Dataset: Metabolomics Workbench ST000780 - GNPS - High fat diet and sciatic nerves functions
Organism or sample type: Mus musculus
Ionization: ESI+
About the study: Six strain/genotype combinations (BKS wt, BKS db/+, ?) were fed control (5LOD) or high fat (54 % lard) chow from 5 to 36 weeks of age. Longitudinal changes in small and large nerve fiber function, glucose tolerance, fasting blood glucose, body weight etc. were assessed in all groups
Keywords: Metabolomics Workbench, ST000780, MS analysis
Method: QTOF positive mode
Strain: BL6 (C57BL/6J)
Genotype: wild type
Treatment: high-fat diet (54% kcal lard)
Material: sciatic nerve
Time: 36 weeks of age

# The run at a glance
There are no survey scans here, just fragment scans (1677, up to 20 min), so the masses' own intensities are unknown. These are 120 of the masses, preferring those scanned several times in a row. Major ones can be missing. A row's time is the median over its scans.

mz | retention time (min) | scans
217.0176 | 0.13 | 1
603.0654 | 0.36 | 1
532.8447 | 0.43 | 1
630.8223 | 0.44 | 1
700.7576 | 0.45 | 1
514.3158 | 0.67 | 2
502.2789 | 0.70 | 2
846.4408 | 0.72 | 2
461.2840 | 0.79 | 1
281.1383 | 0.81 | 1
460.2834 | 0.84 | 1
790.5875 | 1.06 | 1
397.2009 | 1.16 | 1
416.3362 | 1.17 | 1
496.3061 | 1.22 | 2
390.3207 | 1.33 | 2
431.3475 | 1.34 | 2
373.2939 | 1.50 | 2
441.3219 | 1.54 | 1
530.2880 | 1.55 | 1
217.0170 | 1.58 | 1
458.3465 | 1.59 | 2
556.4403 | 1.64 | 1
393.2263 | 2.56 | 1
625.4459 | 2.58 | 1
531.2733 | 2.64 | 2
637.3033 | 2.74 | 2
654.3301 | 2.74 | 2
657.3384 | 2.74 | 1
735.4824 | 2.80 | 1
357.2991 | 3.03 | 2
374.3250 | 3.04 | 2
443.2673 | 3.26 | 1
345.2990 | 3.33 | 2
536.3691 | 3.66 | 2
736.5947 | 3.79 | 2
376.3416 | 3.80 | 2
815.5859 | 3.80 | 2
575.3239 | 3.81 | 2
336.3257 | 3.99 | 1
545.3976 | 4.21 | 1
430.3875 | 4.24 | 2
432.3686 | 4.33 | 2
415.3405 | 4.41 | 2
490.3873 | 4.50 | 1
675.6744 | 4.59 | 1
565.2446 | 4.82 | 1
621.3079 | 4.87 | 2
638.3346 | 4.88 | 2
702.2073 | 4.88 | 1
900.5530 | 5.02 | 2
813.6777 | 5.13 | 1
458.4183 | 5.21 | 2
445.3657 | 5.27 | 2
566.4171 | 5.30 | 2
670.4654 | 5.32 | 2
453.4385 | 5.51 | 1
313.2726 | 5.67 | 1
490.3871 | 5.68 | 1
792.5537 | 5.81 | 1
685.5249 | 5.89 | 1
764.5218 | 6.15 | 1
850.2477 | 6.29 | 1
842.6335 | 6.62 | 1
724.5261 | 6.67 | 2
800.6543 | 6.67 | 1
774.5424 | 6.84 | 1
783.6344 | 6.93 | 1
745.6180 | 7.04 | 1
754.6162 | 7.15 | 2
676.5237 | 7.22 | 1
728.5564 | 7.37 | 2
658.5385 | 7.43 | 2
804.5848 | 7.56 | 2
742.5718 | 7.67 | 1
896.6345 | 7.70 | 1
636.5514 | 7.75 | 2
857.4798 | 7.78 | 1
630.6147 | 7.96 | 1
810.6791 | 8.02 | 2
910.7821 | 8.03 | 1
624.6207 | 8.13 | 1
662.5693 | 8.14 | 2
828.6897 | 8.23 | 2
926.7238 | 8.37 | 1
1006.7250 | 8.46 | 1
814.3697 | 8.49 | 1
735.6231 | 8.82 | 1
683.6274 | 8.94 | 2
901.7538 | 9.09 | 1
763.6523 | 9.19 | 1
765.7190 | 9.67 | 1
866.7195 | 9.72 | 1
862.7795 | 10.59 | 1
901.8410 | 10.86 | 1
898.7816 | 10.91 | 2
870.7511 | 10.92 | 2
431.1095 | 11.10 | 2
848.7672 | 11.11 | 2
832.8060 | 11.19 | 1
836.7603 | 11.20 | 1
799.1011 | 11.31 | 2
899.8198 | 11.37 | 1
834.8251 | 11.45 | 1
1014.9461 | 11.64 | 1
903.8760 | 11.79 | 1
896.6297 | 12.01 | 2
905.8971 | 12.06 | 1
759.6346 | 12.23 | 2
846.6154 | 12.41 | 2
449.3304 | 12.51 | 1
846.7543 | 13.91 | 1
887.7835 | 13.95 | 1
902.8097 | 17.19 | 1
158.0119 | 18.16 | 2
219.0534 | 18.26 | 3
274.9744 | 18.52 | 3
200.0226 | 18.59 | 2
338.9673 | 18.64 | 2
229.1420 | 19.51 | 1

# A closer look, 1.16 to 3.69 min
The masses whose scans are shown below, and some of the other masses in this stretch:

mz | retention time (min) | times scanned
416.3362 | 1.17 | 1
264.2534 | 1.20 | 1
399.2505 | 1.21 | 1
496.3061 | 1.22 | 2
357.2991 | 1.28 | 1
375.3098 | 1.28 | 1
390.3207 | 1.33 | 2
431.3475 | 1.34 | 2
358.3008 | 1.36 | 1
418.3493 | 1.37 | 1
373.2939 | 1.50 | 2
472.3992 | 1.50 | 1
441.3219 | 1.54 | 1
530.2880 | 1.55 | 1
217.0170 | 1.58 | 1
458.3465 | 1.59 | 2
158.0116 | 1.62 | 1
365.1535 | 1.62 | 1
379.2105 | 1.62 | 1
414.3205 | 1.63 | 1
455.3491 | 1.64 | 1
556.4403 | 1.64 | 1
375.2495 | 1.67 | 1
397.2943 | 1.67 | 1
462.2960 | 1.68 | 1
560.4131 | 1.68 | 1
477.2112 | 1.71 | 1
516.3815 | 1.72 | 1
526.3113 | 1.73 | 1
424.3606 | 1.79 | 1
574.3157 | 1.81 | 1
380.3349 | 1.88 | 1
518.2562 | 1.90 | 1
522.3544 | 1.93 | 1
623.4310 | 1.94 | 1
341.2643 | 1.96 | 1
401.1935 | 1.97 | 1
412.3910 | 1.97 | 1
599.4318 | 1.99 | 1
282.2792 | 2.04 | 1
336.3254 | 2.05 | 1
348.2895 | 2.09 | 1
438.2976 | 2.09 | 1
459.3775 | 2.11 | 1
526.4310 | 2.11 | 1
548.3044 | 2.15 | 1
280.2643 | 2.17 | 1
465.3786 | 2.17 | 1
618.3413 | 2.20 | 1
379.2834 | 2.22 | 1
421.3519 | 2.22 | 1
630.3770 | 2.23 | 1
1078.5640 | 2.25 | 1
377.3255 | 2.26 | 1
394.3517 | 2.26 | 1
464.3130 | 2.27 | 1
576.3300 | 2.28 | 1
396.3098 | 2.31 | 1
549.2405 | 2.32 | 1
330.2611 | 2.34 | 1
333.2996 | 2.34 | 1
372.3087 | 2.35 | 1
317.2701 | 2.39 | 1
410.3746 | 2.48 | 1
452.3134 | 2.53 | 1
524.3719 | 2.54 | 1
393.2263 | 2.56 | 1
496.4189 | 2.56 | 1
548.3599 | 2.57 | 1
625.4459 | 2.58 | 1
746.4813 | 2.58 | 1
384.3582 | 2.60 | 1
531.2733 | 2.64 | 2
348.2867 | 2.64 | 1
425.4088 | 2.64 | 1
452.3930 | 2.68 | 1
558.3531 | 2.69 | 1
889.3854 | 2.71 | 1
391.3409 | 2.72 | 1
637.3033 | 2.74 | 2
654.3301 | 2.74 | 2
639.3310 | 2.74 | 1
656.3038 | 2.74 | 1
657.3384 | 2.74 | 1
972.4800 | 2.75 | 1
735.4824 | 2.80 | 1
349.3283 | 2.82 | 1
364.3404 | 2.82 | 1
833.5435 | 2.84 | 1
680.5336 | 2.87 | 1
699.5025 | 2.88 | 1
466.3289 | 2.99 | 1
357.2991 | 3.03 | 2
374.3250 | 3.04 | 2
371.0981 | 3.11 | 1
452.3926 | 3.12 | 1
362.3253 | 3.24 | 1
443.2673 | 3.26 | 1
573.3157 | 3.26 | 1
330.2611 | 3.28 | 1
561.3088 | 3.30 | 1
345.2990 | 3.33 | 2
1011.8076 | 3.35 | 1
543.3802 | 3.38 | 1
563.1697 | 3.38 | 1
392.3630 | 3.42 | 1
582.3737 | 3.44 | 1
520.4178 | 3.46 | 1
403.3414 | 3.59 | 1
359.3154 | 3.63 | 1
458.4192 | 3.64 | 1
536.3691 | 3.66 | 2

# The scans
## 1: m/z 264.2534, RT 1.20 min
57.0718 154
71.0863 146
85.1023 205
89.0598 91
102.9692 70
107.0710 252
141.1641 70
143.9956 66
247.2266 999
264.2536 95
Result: Ion C14H34NO3+, likely [M+NH4]+ of C14H30O3; structure open.
Fragment ions:
  71.0863 = C5H11+
  85.1023 = C6H13+
  107.0710 = C4H11O3+
  141.1641 = C10H21+
  247.2266 = C14H31O3+ (NH3 lost)
  264.2536 = C14H34NO3+ precursor
Candidates for C14H30O3 [M+NH4]+, with the chance of each:
  2-(2-decoxyethoxy)ethanol, CCCCCCCCCCOCCOCCO, p=42%
  2-[2-(8-methylnonoxy)ethoxy]ethanol, CC(C)CCCCCCCOCCOCCO, p=5%
  2-[2-(3-methylnonoxy)ethoxy]ethanol, CCCCCCC(C)CCOCCOCCO, p=4%
  2-[2-(7-methylnonoxy)ethoxy]ethanol, CCC(C)CCCCCCOCCOCCO, p=3%
  other, p=46%

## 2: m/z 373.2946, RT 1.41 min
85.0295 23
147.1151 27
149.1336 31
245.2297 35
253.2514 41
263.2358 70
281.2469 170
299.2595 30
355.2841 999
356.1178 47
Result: Ion formula C21H41O5+; adduct and structure open. Likely class: Glycerolipids.
Fragment ions:
  253.2514 = C17H33O+
  263.2358 = C18H31O+
  281.2469 = C18H33O2+ (C3H8O3 lost)
  355.2841 = C21H39O4+ (H2O lost)

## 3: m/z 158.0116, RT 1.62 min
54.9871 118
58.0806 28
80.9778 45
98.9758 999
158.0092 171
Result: Likely inorganic or metal-containing ion.

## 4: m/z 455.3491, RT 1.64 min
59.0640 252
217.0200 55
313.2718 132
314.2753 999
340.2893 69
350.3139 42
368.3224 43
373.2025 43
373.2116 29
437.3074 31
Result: Ion formula probably C25H47N2O5+. This ion alone may not settle the call.

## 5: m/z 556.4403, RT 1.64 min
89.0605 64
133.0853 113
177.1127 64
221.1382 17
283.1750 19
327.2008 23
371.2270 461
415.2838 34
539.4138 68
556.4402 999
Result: [M+NH4]+ of C28H58O9; probably Octaethylene glycol monododecyl ether, CCCCCCCCCCCCOCCOCCOCCOCCOCCOCCOCCOCCO or a near isomer.
Fragment ions:
  89.0605 = C4H9O2+
  133.0853 = C6H13O3+
  177.1127 = C8H17O4+
  283.1750 = C12H27O7+
  327.2008 = C14H31O8+
  371.2270 = C16H35O9+
  539.4138 = C28H59O9+ (NH3 lost)
  556.4402 = C28H62NO9+ precursor

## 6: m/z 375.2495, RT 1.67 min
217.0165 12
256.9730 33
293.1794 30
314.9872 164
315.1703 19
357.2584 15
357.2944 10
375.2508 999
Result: Ion formula C21H36NaO4+; adduct and structure open. This ion alone may not settle the call.

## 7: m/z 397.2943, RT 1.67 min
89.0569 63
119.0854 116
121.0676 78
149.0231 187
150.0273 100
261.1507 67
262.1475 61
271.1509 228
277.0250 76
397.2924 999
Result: Ion formula C23H41O5+; adduct and structure open. This scan alone may not settle the call.

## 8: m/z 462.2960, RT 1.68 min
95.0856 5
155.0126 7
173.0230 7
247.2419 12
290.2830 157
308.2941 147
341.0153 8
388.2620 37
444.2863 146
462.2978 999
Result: Tentatively the lipid LPE O-18:3 (C23H44NO6P, [M+H]+). This ion alone may not settle the call.
Fragment ions:
  247.2419 = C18H31+
  290.2830 = C20H36N+
  308.2941 = C20H38NO+
  388.2620 = C20H39NO4P+ (C3H6O2 lost)
  444.2863 = C23H43NO5P+ (H2O lost)
  462.2978 = C23H45NO6P+ precursor

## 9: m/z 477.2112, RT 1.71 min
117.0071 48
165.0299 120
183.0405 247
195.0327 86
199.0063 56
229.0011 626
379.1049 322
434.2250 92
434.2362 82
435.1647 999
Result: Neutral losses: C3H6 to 435.1647. Candidate ion formulas, none certain: C26H29N4O5+ 0.08.

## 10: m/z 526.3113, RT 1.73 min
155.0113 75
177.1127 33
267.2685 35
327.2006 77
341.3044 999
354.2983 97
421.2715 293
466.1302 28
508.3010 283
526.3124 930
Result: Level 3: C24H48NO9P | [M+H]+ | LPS 18:0 or isomer.
Fragment ions:
  155.0113 = C3H8O5P+
  177.1127 = C8H17O4+
  267.2685 = C18H35O+
  341.3044 = C21H41O3+
  421.2715 = C21H42O6P+
  526.3124 = C24H49NO9P+ precursor

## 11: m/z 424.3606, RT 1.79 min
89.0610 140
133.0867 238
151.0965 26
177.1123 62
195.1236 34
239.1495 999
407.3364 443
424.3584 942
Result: Neutral losses: NH3 to 407.3364. Low-mass fragments fit 89.0610 C4H9O2+.

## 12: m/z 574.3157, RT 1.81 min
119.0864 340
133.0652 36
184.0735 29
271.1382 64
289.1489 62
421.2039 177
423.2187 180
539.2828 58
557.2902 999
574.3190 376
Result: Neutral losses: NH3 to 557.2902. Low-mass fragments fit 119.0864 C9H11+. Candidate ion formulas, none certain: C27H48N3O8S+ 0.11.

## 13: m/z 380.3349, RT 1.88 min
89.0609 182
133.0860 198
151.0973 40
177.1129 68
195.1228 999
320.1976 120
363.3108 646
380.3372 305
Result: [M+NH4]+ of C20H42O5; probably 3,6,9,12-Tetraoxatetracosan-1-ol, CCCCCCCCCCCCOCCOCCOCCOCCO or a near isomer. Likely class: Organooxygen compounds.
Fragment ions:
  151.0973 = C6H15O4+
  195.1228 = C8H19O5+
  363.3108 = C20H43O5+ (NH3 lost)
  380.3372 = C20H46NO5+ precursor

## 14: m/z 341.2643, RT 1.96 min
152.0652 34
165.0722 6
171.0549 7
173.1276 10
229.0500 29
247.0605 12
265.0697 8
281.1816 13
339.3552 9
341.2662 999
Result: Ion formula probably C18H38NaO4+. This ion alone may not settle the call.

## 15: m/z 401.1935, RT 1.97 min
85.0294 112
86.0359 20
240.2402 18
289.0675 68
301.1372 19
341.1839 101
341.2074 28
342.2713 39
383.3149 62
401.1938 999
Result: Low-mass fragments fit 85.0294 C4H5O2+.

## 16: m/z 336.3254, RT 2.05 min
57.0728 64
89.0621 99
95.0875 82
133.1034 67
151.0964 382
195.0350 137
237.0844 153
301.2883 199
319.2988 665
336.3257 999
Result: Ion formula probably C22H42NO+.

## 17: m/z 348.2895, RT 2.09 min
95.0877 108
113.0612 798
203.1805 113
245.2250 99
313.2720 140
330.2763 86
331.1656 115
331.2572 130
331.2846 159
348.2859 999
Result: Candidate ion formulas, none certain: C22H38NO2+ 0.71. If right, neutral C22H37NO2, [M+H]+. Assuming C22H38NO2+: assigned product ions: 203.1805 C15H23+, 113.0612 C6H9O2+.

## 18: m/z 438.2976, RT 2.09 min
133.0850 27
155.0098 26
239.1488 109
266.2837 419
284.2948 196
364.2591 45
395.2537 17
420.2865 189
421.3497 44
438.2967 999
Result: [M+H]+ of C21H44NO6P. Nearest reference: LPE O-16:1; the fit is partial.
Fragment ions:
  155.0098 = C3H8O5P+
  266.2837 = C18H36N+
  284.2948 = C18H38NO+
  420.2865 = C21H43NO5P+ (H2O lost)
  438.2967 = C21H45NO6P+ precursor

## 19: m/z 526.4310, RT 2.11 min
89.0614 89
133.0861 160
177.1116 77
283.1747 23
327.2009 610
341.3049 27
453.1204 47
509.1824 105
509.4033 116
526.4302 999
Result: Ion C27H60NO8+, likely [M+NH4]+ of C27H56O8; structure open. Likely class: Organooxygen compounds.
Fragment ions:
  327.2009 = C14H31O8+
  509.4033 = C27H57O8+ (NH3 lost)
  526.4302 = C27H60NO8+ precursor

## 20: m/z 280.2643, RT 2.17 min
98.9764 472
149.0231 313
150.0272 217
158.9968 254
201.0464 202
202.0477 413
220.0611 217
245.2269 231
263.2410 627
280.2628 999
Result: Ion formula probably C18H34NO+.

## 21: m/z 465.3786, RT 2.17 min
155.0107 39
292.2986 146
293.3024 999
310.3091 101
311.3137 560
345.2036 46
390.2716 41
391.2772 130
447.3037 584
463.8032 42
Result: Ion formula probably C25H53O7+. This ion alone may not settle the call.

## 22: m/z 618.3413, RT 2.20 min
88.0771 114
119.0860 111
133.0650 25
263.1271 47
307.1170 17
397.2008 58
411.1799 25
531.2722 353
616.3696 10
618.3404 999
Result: Low-mass fragments fit 119.0860 C9H11+, 88.0771 C4H10NO+. Candidate ion formulas, none certain: C37H48NO7+ 0.17.

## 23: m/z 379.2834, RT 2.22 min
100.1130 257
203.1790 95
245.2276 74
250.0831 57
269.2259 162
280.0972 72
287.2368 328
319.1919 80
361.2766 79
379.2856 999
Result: Tentatively the lipid MG 20:4 (C23H38O4, [M+H]+).
Fragment ions:
  203.1790 = C15H23+
  245.2276 = C18H29+
  269.2259 = C20H29+
  287.2368 = C20H31O+ (C3H8O3 lost)
  361.2766 = C23H37O3+ (H2O lost)
  379.2856 = C23H39O4+ precursor

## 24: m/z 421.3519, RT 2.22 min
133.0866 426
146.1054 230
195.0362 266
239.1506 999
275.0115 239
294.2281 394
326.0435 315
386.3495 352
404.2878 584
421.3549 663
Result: Ion formula probably C23H49O6+. This scan alone may not settle the call.

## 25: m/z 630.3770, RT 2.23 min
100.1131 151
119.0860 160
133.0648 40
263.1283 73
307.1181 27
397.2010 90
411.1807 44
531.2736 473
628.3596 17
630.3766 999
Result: Low-mass fragments fit 119.0860 C9H11+, 100.1131 C6H14N+. Candidate ion formulas, none certain: C39H52NO6+ 0.28; C32H57NO9P+ 0.16.

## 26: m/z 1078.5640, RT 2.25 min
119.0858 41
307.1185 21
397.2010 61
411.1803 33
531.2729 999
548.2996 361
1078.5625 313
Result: Ion formula probably C66H80NO12+. This ion alone may not settle the call. Some main peaks are unassigned, so the spectrum may be mixed.

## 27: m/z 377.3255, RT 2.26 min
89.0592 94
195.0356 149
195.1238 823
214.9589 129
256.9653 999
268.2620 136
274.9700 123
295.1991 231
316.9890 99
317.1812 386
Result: Ion formula C21H45O5+; adduct and structure open. This ion alone may not settle the call.

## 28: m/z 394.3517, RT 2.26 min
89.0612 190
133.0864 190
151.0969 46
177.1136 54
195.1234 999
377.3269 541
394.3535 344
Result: Ion C21H48NO5+, likely [M+NH4]+ of C21H44O5; structure open. Likely class: Organooxygen compounds.
Fragment ions:
  151.0969 = C6H15O4+
  195.1234 = C8H19O5+
  377.3269 = C21H45O5+ (NH3 lost)
  394.3535 = C21H48NO5+ precursor
Candidates for C21H44O5 [M+NH4]+, with the chance of each:
  2-[2-[2-(2-tridecoxyethoxy)ethoxy]ethoxy]ethanol, CCCCCCCCCCCCCOCCOCCOCCOCCO, p=26%
  2-[2-[2-[2-(11-methyldodecoxy)ethoxy]ethoxy]ethoxy]ethanol, CC(C)CCCCCCCCCCOCCOCCOCCOCCO, p=3%
  other, p=71%

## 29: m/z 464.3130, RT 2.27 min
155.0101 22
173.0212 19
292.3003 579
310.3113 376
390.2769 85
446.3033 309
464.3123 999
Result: Ion formula C23H47NO6P+; adduct and structure open. Likely class: Glycerophospholipids.
Fragment ions:
  292.3003 = C20H38N+
  310.3113 = C20H40NO+
  390.2769 = C20H41NO4P+ (C3H6O2 lost)
  446.3033 = C23H45NO5P+ (H2O lost)
  464.3123 = C23H47NO6P+ precursor

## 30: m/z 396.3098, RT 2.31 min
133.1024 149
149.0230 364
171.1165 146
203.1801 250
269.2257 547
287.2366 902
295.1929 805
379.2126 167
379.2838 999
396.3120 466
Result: Ion formula C23H42NO4+; adduct and structure open. Likely class: Glycerolipids.
Fragment ions:
  133.1024 = C10H13+
  149.0230 = C8H5O3+
  171.1165 = C13H15+
  203.1801 = C15H23+
  269.2257 = C20H29+
  287.2366 = C20H31O+
  295.1929 = C17H27O4+
  379.2838 = C23H39O4+ (NH3 lost)
  396.3120 = C23H42NO4+ precursor

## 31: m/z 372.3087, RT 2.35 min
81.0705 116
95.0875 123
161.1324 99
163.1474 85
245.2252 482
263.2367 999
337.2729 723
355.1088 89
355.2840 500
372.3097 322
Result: Ion formula C21H42NO4+; adduct and structure open. Likely class: Fatty Acyls.
Fragment ions:
  81.0705 = C6H9+
  161.1324 = C12H17+
  163.1474 = C12H19+
  245.2252 = C18H29+
  263.2367 = C18H31O+
  337.2729 = C21H37O3+ (H2O + NH3 lost)
  355.2840 = C21H39O4+ (NH3 lost)
  372.3097 = C21H42NO4+ precursor

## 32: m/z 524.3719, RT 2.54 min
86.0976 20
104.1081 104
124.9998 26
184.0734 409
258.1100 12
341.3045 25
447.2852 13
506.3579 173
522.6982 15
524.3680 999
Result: [M+H]+ of LPC 18:0, C26H54NO7P (rule-based lipid annotation).
Fragment ions:
  86.0976 = C5H12N+
  104.1081 = C5H14NO+
  124.9998 = C2H6O4P+
  184.0734 = C5H15NO4P+
  341.3045 = C21H41O3+
  506.3579 = C26H53NO6P+ (H2O lost)
  524.3680 = C26H55NO7P+ precursor

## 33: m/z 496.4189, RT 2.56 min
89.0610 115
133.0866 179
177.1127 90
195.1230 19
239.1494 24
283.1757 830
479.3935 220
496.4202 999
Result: Ion C26H58NO7+, likely [M+NH4]+ of C26H54O7; structure open. Likely class: Organooxygen compounds.
Fragment ions:
  283.1757 = C12H27O7+
  479.3935 = C26H55O7+ (NH3 lost)
  496.4202 = C26H58NO7+ precursor

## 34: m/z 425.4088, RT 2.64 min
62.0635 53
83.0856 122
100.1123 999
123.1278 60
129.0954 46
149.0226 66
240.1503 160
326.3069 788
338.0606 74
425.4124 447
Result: Ion formula C26H53N2O2+; adduct and structure open.
Fragment ions:
  83.0856 = C6H11+
  100.1123 = C6H14N+
  326.3069 = C20H40NO2+ (C6H13N lost)
  425.4124 = C26H53N2O2+ precursor

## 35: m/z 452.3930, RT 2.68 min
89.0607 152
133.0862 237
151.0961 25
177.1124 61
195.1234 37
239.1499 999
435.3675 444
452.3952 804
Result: Ion C24H54NO6+, likely [M+NH4]+ of C24H50O6; structure open.
Fragment ions:
  239.1499 = C10H23O6+
  435.3675 = C24H51O6+ (NH3 lost)
  452.3952 = C24H54NO6+ precursor
Candidates for C24H50O6 [M+NH4]+, with the chance of each:
  CCCCCCCCCCCCCCOCCOCCOCCOCCOCCO, p=43%
  CCCCCCCCCCCCC(C)OCCOCCOCCOCCOCCO (in silico), p=5%
  other, p=52%

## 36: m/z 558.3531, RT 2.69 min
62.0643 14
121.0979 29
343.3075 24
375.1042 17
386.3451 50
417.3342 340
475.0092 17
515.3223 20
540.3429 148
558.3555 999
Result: Lipid: LPE 24:4 (C29H52NO7P, [M+H]+). Double-bond position and branching are not determined.
Fragment ions:
  386.3451 = C26H44NO+
  417.3342 = C27H45O3+
  540.3429 = C29H51NO6P+ (H2O lost)
  558.3555 = C29H53NO7P+ precursor

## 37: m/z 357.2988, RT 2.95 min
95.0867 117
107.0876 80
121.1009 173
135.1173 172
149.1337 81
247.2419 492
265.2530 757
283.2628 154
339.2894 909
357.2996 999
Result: MG 18:1, C21H40O4, [M+H]+ (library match). Class: monoacylglycerol.
Fragment ions:
  95.0867 = C7H11+
  121.1009 = C9H13+
  135.1173 = C10H15+
  149.1337 = C11H17+
  247.2419 = C18H31+
  265.2530 = C18H33O+ (C3H8O3 lost)
  283.2628 = C18H35O2+ (C3H6O2 lost)
  339.2894 = C21H39O3+ (H2O lost)
  357.2996 = C21H41O4+ precursor

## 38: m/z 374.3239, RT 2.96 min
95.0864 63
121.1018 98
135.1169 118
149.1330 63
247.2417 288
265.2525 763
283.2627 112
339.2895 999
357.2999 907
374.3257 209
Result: Appears at about the same time as scan 37, and together they fit one molecule, C21H40O4, as [M+H]+ there and [M+NH4]+ here. [M+NH4]+ of MG 18:1, C21H40O4.
Fragment ions:
  95.0864 = C7H11+
  121.1018 = C9H13+
  135.1169 = C10H15+
  149.1330 = C11H17+
  247.2417 = C18H31+
  265.2525 = C18H33O+
  283.2627 = C18H35O2+ (C3H9NO2 lost)
  339.2895 = C21H39O3+ (H2O + NH3 lost)
  357.2999 = C21H41O4+ (NH3 lost)
  374.3257 = C21H44NO4+ precursor

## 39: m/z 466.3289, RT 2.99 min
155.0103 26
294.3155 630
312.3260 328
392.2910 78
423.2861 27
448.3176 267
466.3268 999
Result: Ion C23H49NO6P+, likely [M+H]+ of C23H48NO6P; structure open. Likely class: Glycerophospholipids.
Fragment ions:
  155.0103 = C3H8O5P+
  294.3155 = C20H40N+
  312.3260 = C20H42NO+
  392.2910 = C20H43NO4P+ (C3H6O2 lost)
  423.2861 = C21H44O6P+ (C2H5N lost)
  448.3176 = C23H47NO5P+ (H2O lost)
  466.3268 = C23H49NO6P+ precursor

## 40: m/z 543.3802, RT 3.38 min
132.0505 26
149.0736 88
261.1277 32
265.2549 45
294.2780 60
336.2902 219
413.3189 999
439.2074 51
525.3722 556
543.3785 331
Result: Ion C29H55N2O5S+, likely [M+H]+ of C29H54N2O5S; structure open.
Fragment ions:
  149.0736 = C5H13N2OS+
  265.2549 = C18H33O+
  294.2780 = C19H36NO+
  336.2902 = C21H38NO2+
  525.3722 = C29H53N2O4S+ (H2O lost)
  543.3785 = C29H55N2O5S+ precursor
Candidates for C29H54N2O5S [M+H]+, with the chance of each:
  CCCCCCCCC=CCCCCCCCC(=O)SCCNC(=O)CCNC(=O)C(O)C(C)(C)CO (in silico), p=17%
  other, p=83%

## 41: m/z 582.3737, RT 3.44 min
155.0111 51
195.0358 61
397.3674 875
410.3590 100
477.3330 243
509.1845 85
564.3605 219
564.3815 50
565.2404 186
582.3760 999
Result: Ion formula C28H57NO9P+; adduct and structure open. Likely class: Glycerophospholipids.
Fragment ions:
  155.0111 = C3H8O5P+
  397.3674 = C25H49O3+
  477.3330 = C25H50O6P+
  582.3760 = C28H57NO9P+ precursor

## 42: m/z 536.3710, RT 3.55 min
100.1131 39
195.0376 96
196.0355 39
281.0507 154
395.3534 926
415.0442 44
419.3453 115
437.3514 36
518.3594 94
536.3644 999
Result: LPE 22:1, C27H54NO7P, [M+H]+; lysophosphatidylethanolamine by its class-specific fragments.
Fragment ions:
  100.1131 = C6H14N+
  395.3534 = C25H47O3+
  518.3594 = C27H53NO6P+ (H2O lost)

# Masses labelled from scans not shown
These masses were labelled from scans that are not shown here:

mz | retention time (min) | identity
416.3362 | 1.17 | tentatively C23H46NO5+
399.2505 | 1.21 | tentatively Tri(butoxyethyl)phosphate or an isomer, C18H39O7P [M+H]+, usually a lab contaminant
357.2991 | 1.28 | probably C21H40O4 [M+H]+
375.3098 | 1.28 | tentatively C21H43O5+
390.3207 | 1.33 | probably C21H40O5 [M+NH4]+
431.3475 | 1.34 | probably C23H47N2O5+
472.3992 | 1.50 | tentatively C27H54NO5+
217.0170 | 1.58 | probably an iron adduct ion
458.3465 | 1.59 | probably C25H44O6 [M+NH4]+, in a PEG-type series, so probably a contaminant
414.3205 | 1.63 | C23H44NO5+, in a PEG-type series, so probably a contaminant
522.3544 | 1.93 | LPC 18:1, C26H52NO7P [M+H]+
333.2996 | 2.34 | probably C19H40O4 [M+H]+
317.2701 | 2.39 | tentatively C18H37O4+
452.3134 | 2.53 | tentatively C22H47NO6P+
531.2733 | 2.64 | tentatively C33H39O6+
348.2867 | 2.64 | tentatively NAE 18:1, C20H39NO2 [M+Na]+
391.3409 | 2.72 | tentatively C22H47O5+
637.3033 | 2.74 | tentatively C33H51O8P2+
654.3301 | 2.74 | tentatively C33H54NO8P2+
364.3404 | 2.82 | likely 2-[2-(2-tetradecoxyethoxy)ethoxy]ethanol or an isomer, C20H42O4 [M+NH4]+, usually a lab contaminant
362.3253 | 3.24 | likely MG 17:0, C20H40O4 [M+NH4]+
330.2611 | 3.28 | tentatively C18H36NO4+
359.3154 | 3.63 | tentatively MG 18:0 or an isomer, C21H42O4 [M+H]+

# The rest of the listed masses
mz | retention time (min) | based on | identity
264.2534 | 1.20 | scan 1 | probably C14H30O3 [M+NH4]+
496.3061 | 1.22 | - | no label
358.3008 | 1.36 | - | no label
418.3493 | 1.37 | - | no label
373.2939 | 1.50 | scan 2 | C21H41O5+
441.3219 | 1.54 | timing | probably [M+H]+ of the molecule that gives 458.3465 (C25H44O6), in a PEG-type series, so probably a contaminant
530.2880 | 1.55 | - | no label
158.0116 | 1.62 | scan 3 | probably an inorganic or metal-containing ion
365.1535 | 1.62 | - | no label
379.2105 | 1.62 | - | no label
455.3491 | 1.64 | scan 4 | tentatively C25H47N2O5+
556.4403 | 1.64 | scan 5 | likely Octaethylene glycol monododecyl ether or an isomer, C28H58O9 [M+NH4]+, usually a lab contaminant
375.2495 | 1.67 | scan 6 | probably C21H36NaO4+
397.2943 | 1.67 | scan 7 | probably C23H41O5+
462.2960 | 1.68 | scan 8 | tentatively LPE O-18:3, C23H44NO6P [M+H]+
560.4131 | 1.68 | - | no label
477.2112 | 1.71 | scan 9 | no label
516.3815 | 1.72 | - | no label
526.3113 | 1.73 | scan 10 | tentatively LPS 18:0 or an isomer, C24H48NO9P [M+H]+
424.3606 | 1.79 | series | probably a PEG-type polymer or detergent, one of a series with steps of C2H4O
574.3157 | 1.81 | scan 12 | no label
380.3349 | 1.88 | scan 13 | likely 3,6,9,12-Tetraoxatetracosan-1-ol or an isomer, C20H42O5 [M+NH4]+, usually a lab contaminant
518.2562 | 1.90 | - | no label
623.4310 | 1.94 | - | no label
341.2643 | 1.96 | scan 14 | tentatively C18H38NaO4+
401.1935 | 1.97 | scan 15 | no label
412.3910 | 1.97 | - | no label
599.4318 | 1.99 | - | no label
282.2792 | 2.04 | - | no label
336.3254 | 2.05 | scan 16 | tentatively C22H42NO+
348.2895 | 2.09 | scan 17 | no label
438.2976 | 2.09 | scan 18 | tentatively LPE O-16:1 or an isomer, C21H44NO6P [M+H]+
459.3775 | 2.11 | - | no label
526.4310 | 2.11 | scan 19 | probably C27H56O8 [M+NH4]+
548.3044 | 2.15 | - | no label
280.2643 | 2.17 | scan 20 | tentatively C18H34NO+
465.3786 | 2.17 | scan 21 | tentatively C25H53O7+
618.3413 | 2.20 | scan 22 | no label
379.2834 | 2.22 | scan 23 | tentatively MG 20:4, C23H38O4 [M+H]+
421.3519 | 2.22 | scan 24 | tentatively C23H49O6+
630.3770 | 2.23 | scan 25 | no label
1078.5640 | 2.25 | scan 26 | tentatively C66H80NO12+ (the spectrum may be mixed)
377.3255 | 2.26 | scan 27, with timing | probably [M+H]+ of the molecule that gives 394.3517 (C21H44O5)
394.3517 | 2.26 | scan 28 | probably C21H44O5 [M+NH4]+
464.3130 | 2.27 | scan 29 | C23H47NO6P+
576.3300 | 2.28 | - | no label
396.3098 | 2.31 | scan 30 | C23H42NO4+
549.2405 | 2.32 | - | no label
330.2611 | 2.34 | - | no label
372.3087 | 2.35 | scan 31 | C21H42NO4+
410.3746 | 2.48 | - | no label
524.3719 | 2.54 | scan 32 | LPC 18:0, C26H54NO7P [M+H]+
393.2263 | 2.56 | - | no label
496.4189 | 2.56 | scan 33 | probably C26H54O7 [M+NH4]+, in a PEG-type series, so probably a contaminant
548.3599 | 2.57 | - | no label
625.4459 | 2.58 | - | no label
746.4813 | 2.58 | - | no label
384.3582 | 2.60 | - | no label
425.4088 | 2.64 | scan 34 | C26H53N2O2+
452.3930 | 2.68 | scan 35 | probably C24H50O6 [M+NH4]+, in a PEG-type series, so probably a contaminant
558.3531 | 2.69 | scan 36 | LPE 24:4, C29H52NO7P [M+H]+
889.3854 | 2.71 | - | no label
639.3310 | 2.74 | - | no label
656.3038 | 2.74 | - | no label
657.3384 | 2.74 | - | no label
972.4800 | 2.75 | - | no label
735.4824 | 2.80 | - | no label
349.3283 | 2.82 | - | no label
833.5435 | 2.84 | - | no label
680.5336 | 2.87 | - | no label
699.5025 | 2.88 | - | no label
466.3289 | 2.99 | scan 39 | probably C23H48NO6P [M+H]+
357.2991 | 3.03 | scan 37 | putatively MG 18:1, C21H40O4 [M+H]+
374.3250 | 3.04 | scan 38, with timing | probably [M+NH4]+ of the molecule that gives 357.2991 (putatively MG 18:1)
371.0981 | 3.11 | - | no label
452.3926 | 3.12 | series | probably a PEG-type polymer or detergent, one of a series with steps of C2H4O
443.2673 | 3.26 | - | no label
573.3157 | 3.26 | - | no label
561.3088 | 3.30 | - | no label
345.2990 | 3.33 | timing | probably [M+H]+ of the molecule that gives 362.3253 (likely MG 17:0)
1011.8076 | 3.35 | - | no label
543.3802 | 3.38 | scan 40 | probably C29H54N2O5S [M+H]+
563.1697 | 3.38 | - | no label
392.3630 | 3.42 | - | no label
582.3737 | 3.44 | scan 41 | C28H57NO9P+
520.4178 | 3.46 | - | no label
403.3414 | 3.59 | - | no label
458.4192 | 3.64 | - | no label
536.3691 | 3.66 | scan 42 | LPE 22:1, C27H54NO7P [M+H]+

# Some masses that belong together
- At 1.59 min, 2 masses probably come from one molecule, C25H44O6, in a PEG-type series, so probably a contaminant: 458.3465 [M+NH4]+ and 441.3219 [M+H]+.
- At 2.26 min, 2 masses probably come from one molecule, C21H44O5: 394.3517 [M+NH4]+ and 377.3255 [M+H]+.
- At 3.03 min, 2 masses probably come from one molecule, putatively MG 18:1 (C21H40O4): 357.2991 [M+H]+ and 374.3250 [M+NH4]+.
- At 3.24 min, 2 masses probably come from one molecule, likely MG 17:0 (C20H40O4): 362.3253 [M+NH4]+ and 345.2990 [M+H]+.